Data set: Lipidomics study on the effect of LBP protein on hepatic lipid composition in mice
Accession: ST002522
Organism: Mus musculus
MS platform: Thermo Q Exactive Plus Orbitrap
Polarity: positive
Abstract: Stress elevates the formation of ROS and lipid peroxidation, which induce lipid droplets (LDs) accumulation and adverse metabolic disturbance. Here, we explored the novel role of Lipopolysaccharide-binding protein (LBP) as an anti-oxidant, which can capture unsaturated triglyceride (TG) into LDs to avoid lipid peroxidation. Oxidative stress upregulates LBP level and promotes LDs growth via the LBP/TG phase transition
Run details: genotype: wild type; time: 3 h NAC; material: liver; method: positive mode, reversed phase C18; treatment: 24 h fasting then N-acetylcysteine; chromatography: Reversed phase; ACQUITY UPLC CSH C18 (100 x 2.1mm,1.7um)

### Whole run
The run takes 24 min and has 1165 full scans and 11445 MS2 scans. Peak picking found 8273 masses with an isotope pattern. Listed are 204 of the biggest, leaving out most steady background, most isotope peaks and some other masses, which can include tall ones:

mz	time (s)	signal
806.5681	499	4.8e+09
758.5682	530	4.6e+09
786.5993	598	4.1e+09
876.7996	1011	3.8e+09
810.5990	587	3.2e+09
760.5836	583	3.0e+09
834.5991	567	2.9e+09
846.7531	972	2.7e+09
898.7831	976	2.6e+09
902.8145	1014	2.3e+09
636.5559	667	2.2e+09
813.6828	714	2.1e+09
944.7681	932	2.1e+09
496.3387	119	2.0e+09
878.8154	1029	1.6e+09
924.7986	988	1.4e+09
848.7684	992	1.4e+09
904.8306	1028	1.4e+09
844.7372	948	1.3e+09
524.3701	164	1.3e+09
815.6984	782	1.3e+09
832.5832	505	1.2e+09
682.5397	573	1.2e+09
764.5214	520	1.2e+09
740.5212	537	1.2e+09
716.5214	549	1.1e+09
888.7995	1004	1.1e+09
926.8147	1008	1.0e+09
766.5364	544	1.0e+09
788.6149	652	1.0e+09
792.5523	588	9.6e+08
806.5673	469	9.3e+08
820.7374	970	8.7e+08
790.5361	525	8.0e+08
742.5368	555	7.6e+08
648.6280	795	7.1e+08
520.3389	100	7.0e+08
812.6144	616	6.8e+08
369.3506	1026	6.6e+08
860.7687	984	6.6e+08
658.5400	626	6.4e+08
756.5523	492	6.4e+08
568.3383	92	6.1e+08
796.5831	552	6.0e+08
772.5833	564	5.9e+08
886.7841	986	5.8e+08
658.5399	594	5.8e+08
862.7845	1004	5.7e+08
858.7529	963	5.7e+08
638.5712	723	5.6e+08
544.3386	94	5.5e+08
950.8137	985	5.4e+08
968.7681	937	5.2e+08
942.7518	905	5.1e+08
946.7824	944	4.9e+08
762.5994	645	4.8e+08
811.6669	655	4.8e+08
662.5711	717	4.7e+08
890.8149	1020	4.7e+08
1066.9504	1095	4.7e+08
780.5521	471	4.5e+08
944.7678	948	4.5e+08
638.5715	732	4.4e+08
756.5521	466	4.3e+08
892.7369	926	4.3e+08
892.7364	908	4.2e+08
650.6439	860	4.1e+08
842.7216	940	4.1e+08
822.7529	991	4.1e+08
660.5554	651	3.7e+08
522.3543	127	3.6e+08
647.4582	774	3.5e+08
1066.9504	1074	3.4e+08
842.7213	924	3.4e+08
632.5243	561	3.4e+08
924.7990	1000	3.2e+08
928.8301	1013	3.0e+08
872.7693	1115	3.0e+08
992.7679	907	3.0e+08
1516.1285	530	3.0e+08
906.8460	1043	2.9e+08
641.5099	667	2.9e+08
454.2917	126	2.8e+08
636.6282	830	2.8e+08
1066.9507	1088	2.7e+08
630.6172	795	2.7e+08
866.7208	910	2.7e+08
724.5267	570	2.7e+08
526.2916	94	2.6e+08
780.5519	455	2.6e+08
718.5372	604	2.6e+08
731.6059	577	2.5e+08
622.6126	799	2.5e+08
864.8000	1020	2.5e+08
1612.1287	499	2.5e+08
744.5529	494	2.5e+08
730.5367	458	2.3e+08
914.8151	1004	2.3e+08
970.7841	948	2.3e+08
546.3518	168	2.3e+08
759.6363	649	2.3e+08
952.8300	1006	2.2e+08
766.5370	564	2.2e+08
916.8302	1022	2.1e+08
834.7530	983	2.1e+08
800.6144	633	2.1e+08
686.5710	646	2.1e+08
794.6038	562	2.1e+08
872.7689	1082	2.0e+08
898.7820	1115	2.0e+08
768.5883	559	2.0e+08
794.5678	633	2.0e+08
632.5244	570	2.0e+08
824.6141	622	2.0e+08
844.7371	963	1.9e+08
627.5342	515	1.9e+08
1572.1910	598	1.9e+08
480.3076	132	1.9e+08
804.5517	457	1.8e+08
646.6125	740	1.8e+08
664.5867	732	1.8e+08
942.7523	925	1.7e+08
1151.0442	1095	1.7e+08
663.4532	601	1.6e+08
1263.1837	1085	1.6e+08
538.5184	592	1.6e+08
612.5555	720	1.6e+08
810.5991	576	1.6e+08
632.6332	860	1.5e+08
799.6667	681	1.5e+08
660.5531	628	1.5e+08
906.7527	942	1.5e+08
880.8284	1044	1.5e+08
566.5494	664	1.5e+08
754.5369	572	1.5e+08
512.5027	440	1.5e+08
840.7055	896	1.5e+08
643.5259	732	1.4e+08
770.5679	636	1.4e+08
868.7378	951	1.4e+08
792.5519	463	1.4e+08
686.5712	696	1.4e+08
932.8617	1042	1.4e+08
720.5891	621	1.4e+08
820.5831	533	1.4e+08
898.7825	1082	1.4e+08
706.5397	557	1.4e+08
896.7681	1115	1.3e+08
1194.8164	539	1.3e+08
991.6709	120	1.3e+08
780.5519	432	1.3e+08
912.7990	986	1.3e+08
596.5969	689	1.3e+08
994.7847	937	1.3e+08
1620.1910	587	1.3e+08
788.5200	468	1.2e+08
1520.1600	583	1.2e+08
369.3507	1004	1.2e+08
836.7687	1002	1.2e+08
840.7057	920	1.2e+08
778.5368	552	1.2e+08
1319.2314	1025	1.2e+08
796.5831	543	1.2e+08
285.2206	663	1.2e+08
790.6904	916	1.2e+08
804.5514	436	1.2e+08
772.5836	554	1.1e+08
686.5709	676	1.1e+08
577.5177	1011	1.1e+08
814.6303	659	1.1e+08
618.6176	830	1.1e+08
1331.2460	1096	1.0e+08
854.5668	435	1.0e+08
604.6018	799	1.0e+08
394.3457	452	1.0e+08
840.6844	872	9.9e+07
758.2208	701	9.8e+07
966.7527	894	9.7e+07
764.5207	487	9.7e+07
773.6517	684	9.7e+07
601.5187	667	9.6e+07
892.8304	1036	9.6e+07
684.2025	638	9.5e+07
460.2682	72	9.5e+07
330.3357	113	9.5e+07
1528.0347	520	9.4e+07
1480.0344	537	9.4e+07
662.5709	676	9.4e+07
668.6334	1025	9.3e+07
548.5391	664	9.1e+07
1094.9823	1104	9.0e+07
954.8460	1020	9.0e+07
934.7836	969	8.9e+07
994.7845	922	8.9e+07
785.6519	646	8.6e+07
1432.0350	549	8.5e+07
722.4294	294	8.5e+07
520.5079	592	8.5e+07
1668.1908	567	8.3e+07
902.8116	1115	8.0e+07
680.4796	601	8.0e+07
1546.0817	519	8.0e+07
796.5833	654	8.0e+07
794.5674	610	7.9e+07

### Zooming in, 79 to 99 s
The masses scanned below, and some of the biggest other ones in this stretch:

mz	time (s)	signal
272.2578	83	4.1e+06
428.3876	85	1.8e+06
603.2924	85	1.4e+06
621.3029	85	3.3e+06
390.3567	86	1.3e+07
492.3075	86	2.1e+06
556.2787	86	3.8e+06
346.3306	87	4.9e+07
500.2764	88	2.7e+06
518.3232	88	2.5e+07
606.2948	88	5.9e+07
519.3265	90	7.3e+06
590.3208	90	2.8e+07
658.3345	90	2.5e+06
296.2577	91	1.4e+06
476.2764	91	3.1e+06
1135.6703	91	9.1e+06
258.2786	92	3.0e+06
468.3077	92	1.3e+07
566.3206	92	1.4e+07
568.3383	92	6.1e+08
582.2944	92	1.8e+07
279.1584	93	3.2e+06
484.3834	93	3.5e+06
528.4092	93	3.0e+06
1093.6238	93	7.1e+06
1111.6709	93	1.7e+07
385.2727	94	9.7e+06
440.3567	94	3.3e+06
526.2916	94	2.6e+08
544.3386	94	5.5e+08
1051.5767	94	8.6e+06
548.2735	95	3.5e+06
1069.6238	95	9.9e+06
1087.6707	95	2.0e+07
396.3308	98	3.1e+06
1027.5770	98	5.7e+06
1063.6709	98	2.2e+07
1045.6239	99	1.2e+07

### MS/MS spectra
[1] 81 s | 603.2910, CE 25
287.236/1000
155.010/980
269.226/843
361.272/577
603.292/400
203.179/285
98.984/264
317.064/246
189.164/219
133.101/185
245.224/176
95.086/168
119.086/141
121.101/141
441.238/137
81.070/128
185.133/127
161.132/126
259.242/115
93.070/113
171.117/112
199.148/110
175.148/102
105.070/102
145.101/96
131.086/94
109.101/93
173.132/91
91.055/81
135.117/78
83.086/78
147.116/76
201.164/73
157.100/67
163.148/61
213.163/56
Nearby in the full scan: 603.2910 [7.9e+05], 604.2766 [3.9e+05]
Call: Tentative composition C29H48O11P+. Confidence 0.69.
Peaks:
  m/z 81.070 C6H9+
  m/z 83.086 C6H11+
  m/z 91.055 C7H7+
  m/z 93.070 C7H9+
  m/z 95.086 C7H11+
  m/z 98.984 H4O4P+
  m/z 105.070 C8H9+
  m/z 109.101 C8H13+
  m/z 119.086 C9H11+
  m/z 121.101 C9H13+
  m/z 131.086 C10H11+
  m/z 133.101 C10H13+
  m/z 135.117 C10H15+
  m/z 145.101 C11H13+
  m/z 147.116 C11H15+
  m/z 155.010 C3H8O5P+
  m/z 161.132 C12H17+
  m/z 163.148 C12H19+
  m/z 171.117 C13H15+
  m/z 173.132 C13H17+
  m/z 175.148 C13H19+
  m/z 185.133 C14H17+
  m/z 189.164 C14H21+
  m/z 199.148 C15H19+
  m/z 201.164 C15H21+
  m/z 203.179 C15H23+
  m/z 259.242 C19H31+
  m/z 269.226 C20H29+
  m/z 317.064 C9H18O10P+
  m/z 603.292 precursor

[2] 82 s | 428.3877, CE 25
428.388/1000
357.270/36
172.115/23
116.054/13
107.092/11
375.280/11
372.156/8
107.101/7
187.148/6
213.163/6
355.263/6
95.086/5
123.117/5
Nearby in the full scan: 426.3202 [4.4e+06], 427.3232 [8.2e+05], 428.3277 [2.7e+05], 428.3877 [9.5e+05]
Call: Fragments with one fitting formula: 123.117 C9H15+, 95.086 C7H11+.

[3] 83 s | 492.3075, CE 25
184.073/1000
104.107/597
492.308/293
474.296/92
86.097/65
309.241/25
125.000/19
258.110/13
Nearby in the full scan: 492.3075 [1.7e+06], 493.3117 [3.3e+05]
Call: LPC 16:2, C24H46NO7P, [M+H]+; lysophosphatidylcholine by its class-specific fragments.
Peaks:
  m/z 86.097 C5H12N+
  m/z 104.107 C5H14NO+
  m/z 184.073 C5H15NO4P+
  m/z 492.308 precursor

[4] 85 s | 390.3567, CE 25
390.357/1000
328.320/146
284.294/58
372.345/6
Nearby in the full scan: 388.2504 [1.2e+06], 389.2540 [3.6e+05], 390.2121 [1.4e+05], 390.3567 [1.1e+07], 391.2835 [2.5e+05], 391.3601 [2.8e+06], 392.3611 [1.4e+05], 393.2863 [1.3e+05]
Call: Tentative composition C22H48NO4+. Confidence 0.60.
Peaks:
  m/z 328.320 C20H42NO2+ loss of C2H6O2
  m/z 390.357 precursor
Structure candidates for C22H47NO4 [M+H]+, most likely first:
  CCCCCCCCCCCCCCN(CCOCCO)CCOCCO (0.26)
  not listed (0.74)

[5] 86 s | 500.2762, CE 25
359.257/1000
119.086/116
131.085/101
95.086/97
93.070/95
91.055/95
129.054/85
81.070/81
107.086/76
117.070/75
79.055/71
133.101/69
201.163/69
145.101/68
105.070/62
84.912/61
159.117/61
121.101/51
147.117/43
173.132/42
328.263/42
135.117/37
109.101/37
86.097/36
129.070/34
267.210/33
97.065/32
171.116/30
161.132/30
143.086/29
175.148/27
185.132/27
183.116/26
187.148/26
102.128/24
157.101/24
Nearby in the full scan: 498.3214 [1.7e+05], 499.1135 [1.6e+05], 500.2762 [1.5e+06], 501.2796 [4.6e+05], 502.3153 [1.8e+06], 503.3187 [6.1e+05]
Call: Level 3: LPE 20:5 | C25H42NO7P | [M+H]+.
Peaks:
  m/z 79.055 C6H7+
  m/z 81.070 C6H9+
  m/z 91.055 C7H7+
  m/z 93.070 C7H9+
  m/z 95.086 C7H11+
  m/z 105.070 C8H9+
  m/z 107.086 C8H11+
  m/z 117.070 C9H9+
  m/z 119.086 C9H11+
  m/z 121.101 C9H13+
  m/z 129.054 C6H9O3+
  m/z 131.085 C10H11+
  m/z 133.101 C10H13+
  m/z 145.101 C11H13+
  m/z 147.117 C11H15+
  m/z 159.117 C12H15+
  m/z 173.132 C13H17+
  m/z 201.163 C15H21+

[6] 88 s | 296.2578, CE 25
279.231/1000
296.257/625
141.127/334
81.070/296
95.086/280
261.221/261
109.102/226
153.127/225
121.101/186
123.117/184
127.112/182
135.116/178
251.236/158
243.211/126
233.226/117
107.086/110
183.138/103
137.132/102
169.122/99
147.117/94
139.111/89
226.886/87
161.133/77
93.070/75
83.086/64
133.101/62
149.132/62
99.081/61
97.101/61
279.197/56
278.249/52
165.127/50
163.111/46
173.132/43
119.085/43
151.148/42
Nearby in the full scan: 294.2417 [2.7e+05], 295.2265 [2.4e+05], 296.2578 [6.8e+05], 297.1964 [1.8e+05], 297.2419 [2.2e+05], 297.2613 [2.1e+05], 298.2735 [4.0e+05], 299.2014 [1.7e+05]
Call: Neutral losses: H2O + NH3 to 261.221, CH3NO to 251.236. Fragments with one fitting formula: 149.132 C11H17+, 137.132 C10H17+, 135.116 C10H15+, 123.117 C9H15+, 121.101 C9H13+, 109.102 C8H13+, 107.086 C8H11+, 99.081 C6H11O+, 97.101 C7H13+, 95.086 C7H11+, 93.070 C7H9+, 83.086 C6H11+, 81.070 C6H9+.

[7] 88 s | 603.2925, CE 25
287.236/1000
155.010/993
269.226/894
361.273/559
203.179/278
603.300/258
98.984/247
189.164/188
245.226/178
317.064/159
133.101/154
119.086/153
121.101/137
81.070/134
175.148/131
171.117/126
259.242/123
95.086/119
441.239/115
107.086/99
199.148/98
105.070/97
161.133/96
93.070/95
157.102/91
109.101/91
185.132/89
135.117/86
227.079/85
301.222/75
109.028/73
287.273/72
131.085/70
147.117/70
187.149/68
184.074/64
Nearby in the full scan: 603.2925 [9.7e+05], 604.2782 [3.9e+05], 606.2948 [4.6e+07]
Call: Tentative composition C29H48O11P+. Confidence 0.69.
Peaks:
  m/z 81.070 C6H9+
  m/z 93.070 C7H9+
  m/z 95.086 C7H11+
  m/z 98.984 H4O4P+
  m/z 105.070 C8H9+
  m/z 107.086 C8H11+
  m/z 109.028 C6H5O2+
  m/z 109.101 C8H13+
  m/z 119.086 C9H11+
  m/z 121.101 C9H13+
  m/z 131.085 C10H11+
  m/z 133.101 C10H13+
  m/z 135.117 C10H15+
  m/z 147.117 C11H15+
  m/z 155.010 C3H8O5P+
  m/z 157.102 C12H13+
  m/z 161.133 C12H17+
  m/z 171.117 C13H15+
  m/z 175.148 C13H19+
  m/z 185.132 C14H17+
  m/z 187.149 C14H19+
  m/z 189.164 C14H21+
  m/z 199.148 C15H19+
  m/z 203.179 C15H23+
  m/z 245.226 C18H29+
  m/z 259.242 C19H31+
  m/z 269.226 C20H29+
  m/z 287.236 C20H31O+
  m/z 287.273 C21H35+
  m/z 317.064 C9H18O10P+
  m/z 361.273 C23H37O3+
  m/z 603.300 precursor

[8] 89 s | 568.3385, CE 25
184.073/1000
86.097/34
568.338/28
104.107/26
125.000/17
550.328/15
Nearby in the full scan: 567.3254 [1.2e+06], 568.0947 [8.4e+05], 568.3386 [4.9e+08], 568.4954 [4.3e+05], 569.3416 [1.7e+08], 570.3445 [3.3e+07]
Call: LPC 22:6, C30H50NO7P, [M+H]+; lysophosphatidylcholine by its class-specific fragments.
Peaks:
  m/z 184.073 C5H15NO4P+
  m/z 568.338 precursor

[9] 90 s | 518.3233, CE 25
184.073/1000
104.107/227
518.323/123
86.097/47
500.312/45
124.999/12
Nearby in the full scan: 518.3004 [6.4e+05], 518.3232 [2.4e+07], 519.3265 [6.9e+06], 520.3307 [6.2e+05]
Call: [M+H]+ of LPC 18:3, C26H48NO7P (rule-based lipid annotation). Double-bond position and branching are not determined.
Peaks:
  m/z 86.097 C5H12N+
  m/z 104.107 C5H14NO+
  m/z 184.073 C5H15NO4P+
  m/z 518.323 precursor

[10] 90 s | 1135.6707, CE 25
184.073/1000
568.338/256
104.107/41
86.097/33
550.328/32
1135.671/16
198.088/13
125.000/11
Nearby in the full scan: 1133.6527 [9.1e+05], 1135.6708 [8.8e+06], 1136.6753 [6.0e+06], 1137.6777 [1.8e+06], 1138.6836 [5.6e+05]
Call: Appears at about the same time as scan 8, and the two masses fit one molecule, C30H50NO7P, as [M+H]+ there and [2M+H]+ here. That would make the ion C60H101N2O14P2+.
Peaks:
  m/z 104.107 C5H14NO+
  m/z 184.073 C5H15NO4P+
  m/z 1135.671 precursor

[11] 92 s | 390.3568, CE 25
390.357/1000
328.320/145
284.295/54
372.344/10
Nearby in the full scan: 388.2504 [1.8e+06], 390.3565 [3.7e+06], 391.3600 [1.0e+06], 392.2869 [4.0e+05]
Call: Tentative composition C22H48NO4+.

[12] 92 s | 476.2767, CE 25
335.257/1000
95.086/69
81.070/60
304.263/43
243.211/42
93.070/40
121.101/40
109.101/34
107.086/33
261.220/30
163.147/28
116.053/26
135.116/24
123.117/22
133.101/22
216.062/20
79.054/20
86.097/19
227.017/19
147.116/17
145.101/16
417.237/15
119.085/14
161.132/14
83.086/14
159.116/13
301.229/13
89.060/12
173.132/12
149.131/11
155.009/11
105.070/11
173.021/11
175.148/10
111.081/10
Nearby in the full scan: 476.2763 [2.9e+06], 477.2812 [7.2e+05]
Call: lysophosphatidylethanolamine; LPE 18:3; C23H42NO7P; [M+H]+. The chain is known only by its carbons and double bonds.
Peaks:
  m/z 81.070 C6H9+
  m/z 93.070 C7H9+
  m/z 95.086 C7H11+
  m/z 243.211 C18H27+
  m/z 304.263 C20H34NO+ loss of C3H9O6P

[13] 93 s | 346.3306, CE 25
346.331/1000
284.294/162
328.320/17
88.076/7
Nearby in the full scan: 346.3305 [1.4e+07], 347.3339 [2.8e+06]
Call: [M+H]+ of C20H43NO3; a weak lead is 2-[2-(2-hydroxyethoxy)ethyl-tetradecylamino]ethanol, CCCCCCCCCCCCCCN(CCO)CCOCCO or something close to it. Confidence 0.65. Class: Organonitrogen compounds.
Peaks:
  m/z 88.076 C4H10NO+
  m/z 284.294 C18H38NO+ loss of C2H6O2
  m/z 328.320 C20H42NO2+ loss of H2O
  m/z 346.331 precursor

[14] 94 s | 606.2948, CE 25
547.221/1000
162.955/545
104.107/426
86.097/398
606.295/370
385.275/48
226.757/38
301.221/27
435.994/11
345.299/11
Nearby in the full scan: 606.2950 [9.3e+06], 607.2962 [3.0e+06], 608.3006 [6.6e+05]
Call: Likely the lipid LPC 22:6 (C30H50NO7P, [M+K]+). Another ion of the same compound would help confirm this. Confidence 0.79.
Peaks:
  m/z 86.097 C5H12N+
  m/z 104.107 C5H14NO+
  m/z 162.955 C2H5KO4P+
  m/z 385.275 C25H37O3+
  m/z 547.221 C27H41KO7P+ loss of C3H9N
  m/z 606.295 precursor

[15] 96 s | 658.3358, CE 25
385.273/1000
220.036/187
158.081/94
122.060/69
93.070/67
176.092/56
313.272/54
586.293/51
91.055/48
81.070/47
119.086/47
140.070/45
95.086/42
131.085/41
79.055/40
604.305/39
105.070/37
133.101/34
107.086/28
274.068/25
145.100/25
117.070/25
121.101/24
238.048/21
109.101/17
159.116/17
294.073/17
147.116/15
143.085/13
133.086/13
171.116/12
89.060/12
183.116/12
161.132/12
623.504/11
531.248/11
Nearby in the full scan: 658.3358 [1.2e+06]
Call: Candidate ion formulas, none certain: C39H48NO8+, score 0.36. Fragments with one fitting formula: 93.070 C7H9+.

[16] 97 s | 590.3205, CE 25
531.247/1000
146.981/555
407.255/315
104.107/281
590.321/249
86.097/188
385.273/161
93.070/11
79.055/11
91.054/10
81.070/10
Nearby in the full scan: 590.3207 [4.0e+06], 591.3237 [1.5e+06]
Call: Appears at about the same time as scan 8, and together they fit one molecule, C30H50NO7P, as [M+H]+ there and [M+Na]+ here. Tentatively the lipid LPC 22:6 (C30H50NO7P, [M+Na]+). Confidence 0.62.
Peaks:
  m/z 86.097 C5H12N+
  m/z 104.107 C5H14NO+
  m/z 146.981 C2H5NaO4P+
  m/z 531.247 C27H41NaO7P+ loss of C3H9N
  m/z 590.321 precursor

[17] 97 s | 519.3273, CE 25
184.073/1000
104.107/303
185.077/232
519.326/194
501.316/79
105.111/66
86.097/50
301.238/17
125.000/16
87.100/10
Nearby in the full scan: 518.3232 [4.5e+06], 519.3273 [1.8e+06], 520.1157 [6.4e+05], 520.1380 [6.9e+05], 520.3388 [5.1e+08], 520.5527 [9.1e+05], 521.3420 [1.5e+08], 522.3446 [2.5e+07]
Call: Likely the lipid LPC 18:3 (C26H48NO7P, [M+H]+). The selected precursor is its M+1 isotope peak. Confidence 0.75.

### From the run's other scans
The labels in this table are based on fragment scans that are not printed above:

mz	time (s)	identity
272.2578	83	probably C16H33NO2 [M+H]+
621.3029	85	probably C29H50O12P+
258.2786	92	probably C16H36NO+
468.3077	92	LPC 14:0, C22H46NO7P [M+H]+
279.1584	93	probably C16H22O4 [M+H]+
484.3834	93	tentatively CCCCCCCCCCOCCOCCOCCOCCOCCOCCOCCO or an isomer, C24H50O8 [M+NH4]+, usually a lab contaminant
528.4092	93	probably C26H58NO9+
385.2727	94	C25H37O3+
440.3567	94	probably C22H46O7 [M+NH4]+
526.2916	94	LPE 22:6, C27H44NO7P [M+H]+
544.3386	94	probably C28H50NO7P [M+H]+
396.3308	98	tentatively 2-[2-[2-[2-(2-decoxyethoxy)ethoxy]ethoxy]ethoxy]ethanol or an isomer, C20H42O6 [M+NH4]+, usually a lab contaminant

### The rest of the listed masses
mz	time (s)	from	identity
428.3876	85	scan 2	unknown
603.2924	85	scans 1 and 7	tentatively C29H48O11P+
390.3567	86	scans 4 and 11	tentatively C22H48NO4+
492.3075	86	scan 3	LPC 16:2, C24H46NO7P [M+H]+
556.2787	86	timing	probably [M+K]+ of the molecule that gives 518.3232 (LPC 18:3)
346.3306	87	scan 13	tentatively 2-[2-(2-hydroxyethoxy)ethyl-tetradecylamino]ethanol or an isomer, C20H43NO3 [M+H]+, usually a lab contaminant
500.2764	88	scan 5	LPE 20:5, C25H42NO7P [M+H]+
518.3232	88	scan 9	LPC 18:3, C26H48NO7P [M+H]+
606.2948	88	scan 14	likely LPC 22:6, C30H50NO7P [M+K]+
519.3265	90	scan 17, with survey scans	probably an isotope peak of 518.3232
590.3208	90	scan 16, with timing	probably [M+Na]+ of the molecule that gives 568.3383 (LPC 22:6)
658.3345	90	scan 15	unknown
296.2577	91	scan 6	unknown
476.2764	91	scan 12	LPE 18:3, C23H42NO7P [M+H]+
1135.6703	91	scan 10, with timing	probably [2M+H]+ of the molecule that gives 568.3383 (LPC 22:6)
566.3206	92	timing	probably [M+Na]+ of the molecule that gives 544.3386 (C28H50NO7P)
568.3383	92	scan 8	LPC 22:6, C30H50NO7P [M+H]+
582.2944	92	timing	probably [M+K]+ of the molecule that gives 544.3386 (C28H50NO7P)
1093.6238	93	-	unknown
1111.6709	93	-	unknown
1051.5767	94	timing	probably [2M+H]+ of the molecule that gives 526.2916 (LPE 22:6)
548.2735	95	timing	probably [M+Na]+ of the molecule that gives 526.2916 (LPE 22:6)
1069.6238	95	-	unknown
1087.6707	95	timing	probably [2M+H]+ of the molecule that gives 544.3386 (C28H50NO7P)
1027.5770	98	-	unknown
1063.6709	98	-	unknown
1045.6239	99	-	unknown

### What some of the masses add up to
- At 88 s, 2 masses probably come from one molecule, LPC 18:3 (C26H48NO7P): 518.3232 [M+H]+ and 556.2787 [M+K]+.
- At 92 s, 3 masses probably come from one molecule, LPC 22:6 (C30H50NO7P): 568.3383 [M+H]+, 590.3208 [M+Na]+ and 1135.6703 [2M+H]+.
- At 94 s, 3 masses probably come from one molecule, LPE 22:6 (C27H44NO7P): 526.2916 [M+H]+, 548.2735 [M+Na]+ and 1051.5767 [2M+H]+.
- At 94 s, 4 masses probably come from one molecule, C28H50NO7P: 544.3386 [M+H]+, 566.3206 [M+Na]+, 582.2944 [M+K]+ and 1087.6707 [2M+H]+.